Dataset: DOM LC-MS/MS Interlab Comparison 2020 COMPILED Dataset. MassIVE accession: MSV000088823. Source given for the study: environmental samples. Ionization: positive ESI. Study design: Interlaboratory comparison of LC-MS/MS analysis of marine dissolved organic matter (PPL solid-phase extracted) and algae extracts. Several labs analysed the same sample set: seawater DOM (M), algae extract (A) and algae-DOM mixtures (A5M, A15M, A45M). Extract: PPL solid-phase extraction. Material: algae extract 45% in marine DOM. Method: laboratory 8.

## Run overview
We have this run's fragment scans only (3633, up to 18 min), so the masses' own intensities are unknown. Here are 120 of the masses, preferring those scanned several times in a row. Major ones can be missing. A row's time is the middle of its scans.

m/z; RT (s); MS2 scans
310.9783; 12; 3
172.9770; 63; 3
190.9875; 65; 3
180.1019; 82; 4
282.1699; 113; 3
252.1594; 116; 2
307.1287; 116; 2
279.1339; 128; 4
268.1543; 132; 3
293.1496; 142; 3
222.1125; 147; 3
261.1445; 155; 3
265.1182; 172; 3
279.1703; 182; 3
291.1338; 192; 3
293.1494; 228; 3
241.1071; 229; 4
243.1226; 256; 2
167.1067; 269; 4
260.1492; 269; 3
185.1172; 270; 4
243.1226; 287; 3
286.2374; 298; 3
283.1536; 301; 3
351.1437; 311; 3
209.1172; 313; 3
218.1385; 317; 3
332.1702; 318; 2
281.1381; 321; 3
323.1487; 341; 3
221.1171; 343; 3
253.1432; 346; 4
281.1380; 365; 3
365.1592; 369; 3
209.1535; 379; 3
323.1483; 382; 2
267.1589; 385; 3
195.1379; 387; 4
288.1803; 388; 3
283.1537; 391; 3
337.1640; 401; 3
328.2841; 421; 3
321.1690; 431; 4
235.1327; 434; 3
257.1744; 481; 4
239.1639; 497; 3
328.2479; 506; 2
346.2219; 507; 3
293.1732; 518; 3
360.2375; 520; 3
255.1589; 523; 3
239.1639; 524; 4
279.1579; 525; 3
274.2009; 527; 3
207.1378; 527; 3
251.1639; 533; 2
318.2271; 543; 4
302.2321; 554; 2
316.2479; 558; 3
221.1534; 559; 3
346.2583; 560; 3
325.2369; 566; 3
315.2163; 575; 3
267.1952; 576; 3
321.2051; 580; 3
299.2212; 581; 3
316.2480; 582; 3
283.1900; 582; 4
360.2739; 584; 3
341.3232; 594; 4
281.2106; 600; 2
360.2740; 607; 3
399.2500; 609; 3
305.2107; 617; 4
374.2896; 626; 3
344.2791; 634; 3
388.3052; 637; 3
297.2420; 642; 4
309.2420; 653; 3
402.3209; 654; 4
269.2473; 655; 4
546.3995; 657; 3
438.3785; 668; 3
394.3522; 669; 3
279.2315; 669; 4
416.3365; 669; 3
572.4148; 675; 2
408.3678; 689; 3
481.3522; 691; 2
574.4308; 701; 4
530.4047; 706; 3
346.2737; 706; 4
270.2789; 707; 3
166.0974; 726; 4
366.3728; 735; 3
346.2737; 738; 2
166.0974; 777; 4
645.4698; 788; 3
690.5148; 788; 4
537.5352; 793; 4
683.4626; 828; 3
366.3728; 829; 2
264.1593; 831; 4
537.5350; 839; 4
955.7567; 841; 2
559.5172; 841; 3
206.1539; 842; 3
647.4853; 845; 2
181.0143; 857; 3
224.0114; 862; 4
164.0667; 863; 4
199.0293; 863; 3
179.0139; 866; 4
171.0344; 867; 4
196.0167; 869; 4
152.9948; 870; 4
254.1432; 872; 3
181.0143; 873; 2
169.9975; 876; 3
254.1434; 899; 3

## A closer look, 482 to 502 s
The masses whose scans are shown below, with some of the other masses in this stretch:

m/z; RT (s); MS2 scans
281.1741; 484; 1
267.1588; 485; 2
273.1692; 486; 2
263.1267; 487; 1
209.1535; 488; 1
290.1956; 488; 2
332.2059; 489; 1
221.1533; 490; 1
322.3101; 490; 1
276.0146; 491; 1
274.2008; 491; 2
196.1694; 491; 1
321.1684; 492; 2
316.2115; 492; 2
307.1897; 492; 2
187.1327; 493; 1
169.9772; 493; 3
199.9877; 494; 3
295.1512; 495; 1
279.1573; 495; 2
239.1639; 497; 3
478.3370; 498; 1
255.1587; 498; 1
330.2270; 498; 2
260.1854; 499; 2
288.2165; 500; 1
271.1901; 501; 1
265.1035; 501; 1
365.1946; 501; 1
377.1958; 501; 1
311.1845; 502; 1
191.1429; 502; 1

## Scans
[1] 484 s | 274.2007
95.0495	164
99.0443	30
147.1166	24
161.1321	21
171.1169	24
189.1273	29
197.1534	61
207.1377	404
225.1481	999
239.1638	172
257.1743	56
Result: The ion is C14H28NO4+. Confidence 1.00.
Peak assignments:
95.0495 C6H7O+
197.1534 C12H21O2+
207.1377 C13H19O2+
225.1481 C13H21O3+
239.1638 C14H23O3+
257.1743 C14H25O4+

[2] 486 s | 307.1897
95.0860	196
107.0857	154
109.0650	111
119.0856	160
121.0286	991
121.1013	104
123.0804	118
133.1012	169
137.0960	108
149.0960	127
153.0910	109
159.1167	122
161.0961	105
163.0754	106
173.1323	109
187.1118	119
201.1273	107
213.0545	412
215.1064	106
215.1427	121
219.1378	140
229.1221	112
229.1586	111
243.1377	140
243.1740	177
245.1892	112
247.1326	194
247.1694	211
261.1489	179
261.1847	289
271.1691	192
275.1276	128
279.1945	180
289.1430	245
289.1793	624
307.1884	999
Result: Precursor loses H2O to 289.1793, 2 H2O to 271.1691, CH2O2 to 261.1847, C2H4O2 to 247.1694. Low-mass fragments fit 173.1323 C13H17+, 159.1167 C12H15+, 133.1012 C10H13+, 121.1013 C9H13+, 119.0856 C9H11+, 109.0650 C7H9O+, 107.0857 C8H11+, 95.0860 C7H11+.

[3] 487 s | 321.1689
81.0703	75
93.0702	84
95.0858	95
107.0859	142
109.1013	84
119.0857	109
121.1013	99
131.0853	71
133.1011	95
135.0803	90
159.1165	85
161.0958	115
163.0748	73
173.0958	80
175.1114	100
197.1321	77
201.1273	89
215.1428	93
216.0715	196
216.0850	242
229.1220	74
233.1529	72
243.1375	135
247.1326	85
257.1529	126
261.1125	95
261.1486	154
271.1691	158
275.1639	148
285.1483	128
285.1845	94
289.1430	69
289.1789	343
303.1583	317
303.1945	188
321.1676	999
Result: Precursor loses H2O to 303.1583, 2 H2O to 285.1483, CH2O2 to 275.1639, C2H4O2 to 261.1486. Low-mass fragments fit 159.1165 C12H15+, 133.1011 C10H13+, 131.0853 C10H11+, 121.1013 C9H13+, 119.0857 C9H11+, 109.1013 C8H13+, 107.0859 C8H11+, 95.0858 C7H11+, 93.0702 C7H9+, 81.0703 C6H9+.

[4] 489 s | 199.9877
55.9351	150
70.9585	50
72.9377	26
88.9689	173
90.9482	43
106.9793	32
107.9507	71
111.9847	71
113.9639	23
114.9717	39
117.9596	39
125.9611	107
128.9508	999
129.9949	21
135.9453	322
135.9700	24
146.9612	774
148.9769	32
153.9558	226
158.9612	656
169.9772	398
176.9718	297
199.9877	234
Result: Reads as inorganic or metal-containing ion. Confidence 0.80.

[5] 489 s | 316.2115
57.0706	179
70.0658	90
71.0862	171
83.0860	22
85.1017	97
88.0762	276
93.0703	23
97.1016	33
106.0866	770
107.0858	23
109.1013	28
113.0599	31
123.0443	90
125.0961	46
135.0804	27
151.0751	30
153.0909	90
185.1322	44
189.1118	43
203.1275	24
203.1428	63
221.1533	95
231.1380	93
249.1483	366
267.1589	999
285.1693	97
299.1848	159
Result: The ion is C16H30NO5+. Confidence 0.98.
Peak assignments:
57.0706 C4H9+
71.0862 C5H11+
85.1017 C6H13+
123.0443 C7H7O2+
125.0961 C8H13O+
153.0909 C9H13O2+
185.1322 C14H17+
189.1118 C9H17O4+
203.1428 C14H19O+
221.1533 C14H21O2+
231.1380 C15H19O2+
249.1483 C15H21O3+
267.1589 C15H23O4+
285.1693 C15H25O5+
299.1848 C16H27O5+

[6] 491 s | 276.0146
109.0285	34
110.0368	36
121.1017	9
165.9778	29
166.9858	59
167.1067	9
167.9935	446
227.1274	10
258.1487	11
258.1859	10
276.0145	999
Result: Ion formula probably C13H10NO2S2+. Confidence 0.58. Class: Benzothiazoles.
Chance of each structure for C13H9NO2S2 [M+H]+:
2-(1,3-benzothiazol-2-ylsulfanyl)benzene-1,4-diol, Oc1ccc(O)c(Sc2nc3ccccc3s2)c1: 25%
not listed: 75%
Peak assignments:
109.0285 C6H5O2+
165.9778 C7H4NS2+
166.9858 C7H5NS2+•
167.9935 C7H6NS2+
276.0145 precursor

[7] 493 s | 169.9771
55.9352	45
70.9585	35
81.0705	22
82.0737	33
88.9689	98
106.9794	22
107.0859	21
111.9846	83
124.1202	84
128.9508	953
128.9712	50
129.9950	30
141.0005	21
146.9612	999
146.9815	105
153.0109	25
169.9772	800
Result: Reads as inorganic or metal-containing ion. Confidence 0.80.

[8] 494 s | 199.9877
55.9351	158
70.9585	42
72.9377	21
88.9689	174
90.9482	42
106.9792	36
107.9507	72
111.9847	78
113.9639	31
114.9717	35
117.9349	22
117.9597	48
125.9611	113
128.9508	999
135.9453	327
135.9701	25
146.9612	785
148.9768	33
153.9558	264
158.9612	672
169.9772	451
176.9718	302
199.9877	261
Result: Reads as inorganic or metal-containing ion. Confidence 0.80.

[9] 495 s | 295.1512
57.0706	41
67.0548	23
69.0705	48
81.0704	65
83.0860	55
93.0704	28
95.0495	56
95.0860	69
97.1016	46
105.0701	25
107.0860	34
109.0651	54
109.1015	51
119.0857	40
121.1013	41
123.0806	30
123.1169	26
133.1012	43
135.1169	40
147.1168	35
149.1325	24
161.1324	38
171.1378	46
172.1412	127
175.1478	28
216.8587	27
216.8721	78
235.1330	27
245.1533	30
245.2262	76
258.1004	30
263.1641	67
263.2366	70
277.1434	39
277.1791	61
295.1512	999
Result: C14H24NaO5+; most likely C14H24O5 as [M+Na]+. No structure assigned. This ion alone may not settle the call. Confidence 0.93.
Peak assignments:
57.0706 C4H9+
67.0548 C5H7+
69.0705 C5H9+
81.0704 C6H9+
83.0860 C6H11+
93.0704 C7H9+
95.0495 C6H7O+
95.0860 C7H11+
97.1016 C7H13+
105.0701 C8H9+
107.0860 C8H11+
109.0651 C7H9O+
109.1015 C8H13+
119.0857 C9H11+
121.1013 C9H13+
123.0806 C8H11O+
123.1169 C9H15+
133.1012 C10H13+
135.1169 C10H15+
147.1168 C11H15+
149.1325 C11H17+
161.1324 C12H17+
171.1378 C10H19O2+
175.1478 C13H19+
235.1330 C14H19O3+
295.1512 precursor

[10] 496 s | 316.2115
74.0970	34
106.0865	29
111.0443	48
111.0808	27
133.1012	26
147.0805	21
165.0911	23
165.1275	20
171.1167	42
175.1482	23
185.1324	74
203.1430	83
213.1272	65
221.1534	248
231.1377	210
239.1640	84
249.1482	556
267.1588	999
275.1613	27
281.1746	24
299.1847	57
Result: The ion is C16H30NO5+. Confidence 1.00.
Peak assignments:
111.0443 C6H7O2+
171.1167 C13H15+
185.1324 C14H17+
203.1430 C14H19O+
213.1272 C15H17O+
221.1534 C14H21O2+
231.1377 C15H19O2+
239.1640 C14H23O3+
249.1482 C15H21O3+
267.1588 C15H23O4+
299.1847 C16H27O5+

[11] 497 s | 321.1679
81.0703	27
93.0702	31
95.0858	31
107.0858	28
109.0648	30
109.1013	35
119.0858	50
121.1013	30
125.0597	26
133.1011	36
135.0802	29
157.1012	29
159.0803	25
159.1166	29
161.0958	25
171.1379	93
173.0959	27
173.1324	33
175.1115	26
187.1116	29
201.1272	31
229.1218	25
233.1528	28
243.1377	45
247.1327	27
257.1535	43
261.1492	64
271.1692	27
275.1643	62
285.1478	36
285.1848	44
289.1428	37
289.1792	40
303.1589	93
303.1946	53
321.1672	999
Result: Precursor loses H2O to 303.1589, CH4O to 289.1428, CH2O2 to 275.1643, CH2O2 + H2O to 257.1535. Low-mass fragments fit 173.1324 C13H17+, 159.1166 C12H15+, 157.1012 C12H13+, 133.1011 C10H13+, 125.0597 C7H9O2+, 121.1013 C9H13+, 119.0858 C9H11+, 109.1013 C8H13+, 109.0648 C7H9O+, 107.0858 C8H11+, 95.0858 C7H11+, 93.0702 C7H9+, 81.0703 C6H9+. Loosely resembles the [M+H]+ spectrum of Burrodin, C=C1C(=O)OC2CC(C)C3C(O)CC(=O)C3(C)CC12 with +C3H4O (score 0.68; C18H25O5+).

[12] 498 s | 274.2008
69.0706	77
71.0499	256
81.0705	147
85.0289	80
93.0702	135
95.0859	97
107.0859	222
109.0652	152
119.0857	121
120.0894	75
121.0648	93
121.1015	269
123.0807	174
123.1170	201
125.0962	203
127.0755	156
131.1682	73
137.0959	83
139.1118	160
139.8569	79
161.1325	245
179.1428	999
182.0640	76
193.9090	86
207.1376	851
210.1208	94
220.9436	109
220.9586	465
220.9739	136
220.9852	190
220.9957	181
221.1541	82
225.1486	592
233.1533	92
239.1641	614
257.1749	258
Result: The ion is C14H28NO4+. Confidence 1.00.
Peak assignments:
69.0706 C5H9+
71.0499 C4H7O+
81.0705 C6H9+
85.0289 C4H5O2+
93.0702 C7H9+
95.0859 C7H11+
107.0859 C8H11+
109.0652 C7H9O+
119.0857 C9H11+
121.0648 C8H9O+
121.1015 C9H13+
123.0807 C8H11O+
123.1170 C9H15+
125.0962 C8H13O+
127.0755 C7H11O2+
137.0959 C9H13O+
139.1118 C9H15O+
161.1325 C12H17+
179.1428 C12H19O+
207.1376 C13H19O2+
221.1541 C14H21O2+
225.1486 C13H21O3+
239.1641 C14H23O3+
257.1749 C14H25O4+

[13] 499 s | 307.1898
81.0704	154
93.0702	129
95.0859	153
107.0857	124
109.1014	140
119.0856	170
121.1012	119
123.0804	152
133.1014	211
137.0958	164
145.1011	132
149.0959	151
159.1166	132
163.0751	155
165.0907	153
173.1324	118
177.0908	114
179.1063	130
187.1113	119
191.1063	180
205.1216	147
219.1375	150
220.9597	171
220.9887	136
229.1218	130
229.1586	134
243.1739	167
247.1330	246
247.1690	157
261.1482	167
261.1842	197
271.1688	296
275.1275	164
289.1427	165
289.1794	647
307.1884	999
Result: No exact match. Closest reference: parthenolide, C=C1C(=O)OC2C1CCC(C)=CCCC1(C)OC21 ([M+H]+ 249.1485), shifted by +58.0419 (+C3H6O). So [M+H]+ of C18H26O4. The scaffold is a hypothesis.
Peak assignments:
81.0704 C6H9+
93.0702 C7H9+
95.0859 C7H11+
107.0857 C8H11+
109.1014 C8H13+
119.0856 C9H11+
121.1012 C9H13+
123.0804 C8H11O+
133.1014 C10H13+
137.0958 C9H13O+
145.1011 C11H13+
149.0959 C10H13O+
159.1166 C12H15+
179.1063 C11H15O2+
187.1113 C13H15O+
191.1063 C12H15O2+
219.1375 C14H19O2+
229.1218 C15H17O2+
229.1586 C16H21O+
243.1739 C17H23O+
247.1330 C15H19O3+
247.1690 C16H23O2+
261.1482 C16H21O3+
271.1688 C18H23O2+
289.1794 C18H25O3+
307.1884 precursor

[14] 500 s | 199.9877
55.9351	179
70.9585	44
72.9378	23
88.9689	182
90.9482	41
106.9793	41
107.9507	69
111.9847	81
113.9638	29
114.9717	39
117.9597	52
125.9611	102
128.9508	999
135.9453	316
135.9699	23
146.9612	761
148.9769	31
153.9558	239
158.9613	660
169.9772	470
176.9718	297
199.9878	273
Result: Reads as inorganic or metal-containing ion. Confidence 0.80.

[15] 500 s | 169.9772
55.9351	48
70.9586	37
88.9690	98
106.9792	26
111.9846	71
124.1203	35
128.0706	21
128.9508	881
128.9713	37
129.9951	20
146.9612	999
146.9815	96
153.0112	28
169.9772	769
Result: Reads as inorganic or metal-containing ion. Confidence 0.80.

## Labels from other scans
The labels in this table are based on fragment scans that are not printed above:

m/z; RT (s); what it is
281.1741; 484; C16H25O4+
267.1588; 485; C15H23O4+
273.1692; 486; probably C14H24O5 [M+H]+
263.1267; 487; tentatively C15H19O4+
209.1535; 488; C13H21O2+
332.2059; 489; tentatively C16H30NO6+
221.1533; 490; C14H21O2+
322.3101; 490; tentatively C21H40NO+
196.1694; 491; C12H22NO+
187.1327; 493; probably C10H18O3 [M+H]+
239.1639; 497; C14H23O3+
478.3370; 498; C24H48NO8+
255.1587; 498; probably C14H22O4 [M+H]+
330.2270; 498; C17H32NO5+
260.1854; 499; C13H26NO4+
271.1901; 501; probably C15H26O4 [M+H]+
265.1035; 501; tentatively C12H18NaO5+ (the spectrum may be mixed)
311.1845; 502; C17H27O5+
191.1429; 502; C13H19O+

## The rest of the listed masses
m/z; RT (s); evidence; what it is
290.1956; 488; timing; probably [M+NH4]+ of the molecule that gives 273.1692 (C14H24O5)
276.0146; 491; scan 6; tentatively C13H10NO2S2+
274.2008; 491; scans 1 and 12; C14H28NO4+
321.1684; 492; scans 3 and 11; unknown
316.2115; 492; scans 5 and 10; C16H30NO5+
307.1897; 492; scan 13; probably C18H26O4 [M+H]+
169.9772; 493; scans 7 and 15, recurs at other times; probably an inorganic or metal-containing ion (perhaps background, or a peak's tail)
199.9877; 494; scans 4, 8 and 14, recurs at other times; probably an inorganic or metal-containing ion (perhaps background, or a peak's tail)
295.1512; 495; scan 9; probably C14H24O5 [M+Na]+
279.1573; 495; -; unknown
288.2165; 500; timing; probably [M+NH4]+ of the molecule that gives 271.1901 (C15H26O4)
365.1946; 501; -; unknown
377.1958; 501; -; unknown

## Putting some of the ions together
- At 486 s, 2 masses probably come from one molecule, C14H24O5: 273.1692 [M+H]+ and 290.1956 [M+NH4]+.
- At 501 s, 2 masses probably come from one molecule, C15H26O4: 271.1901 [M+H]+ and 288.2165 [M+NH4]+.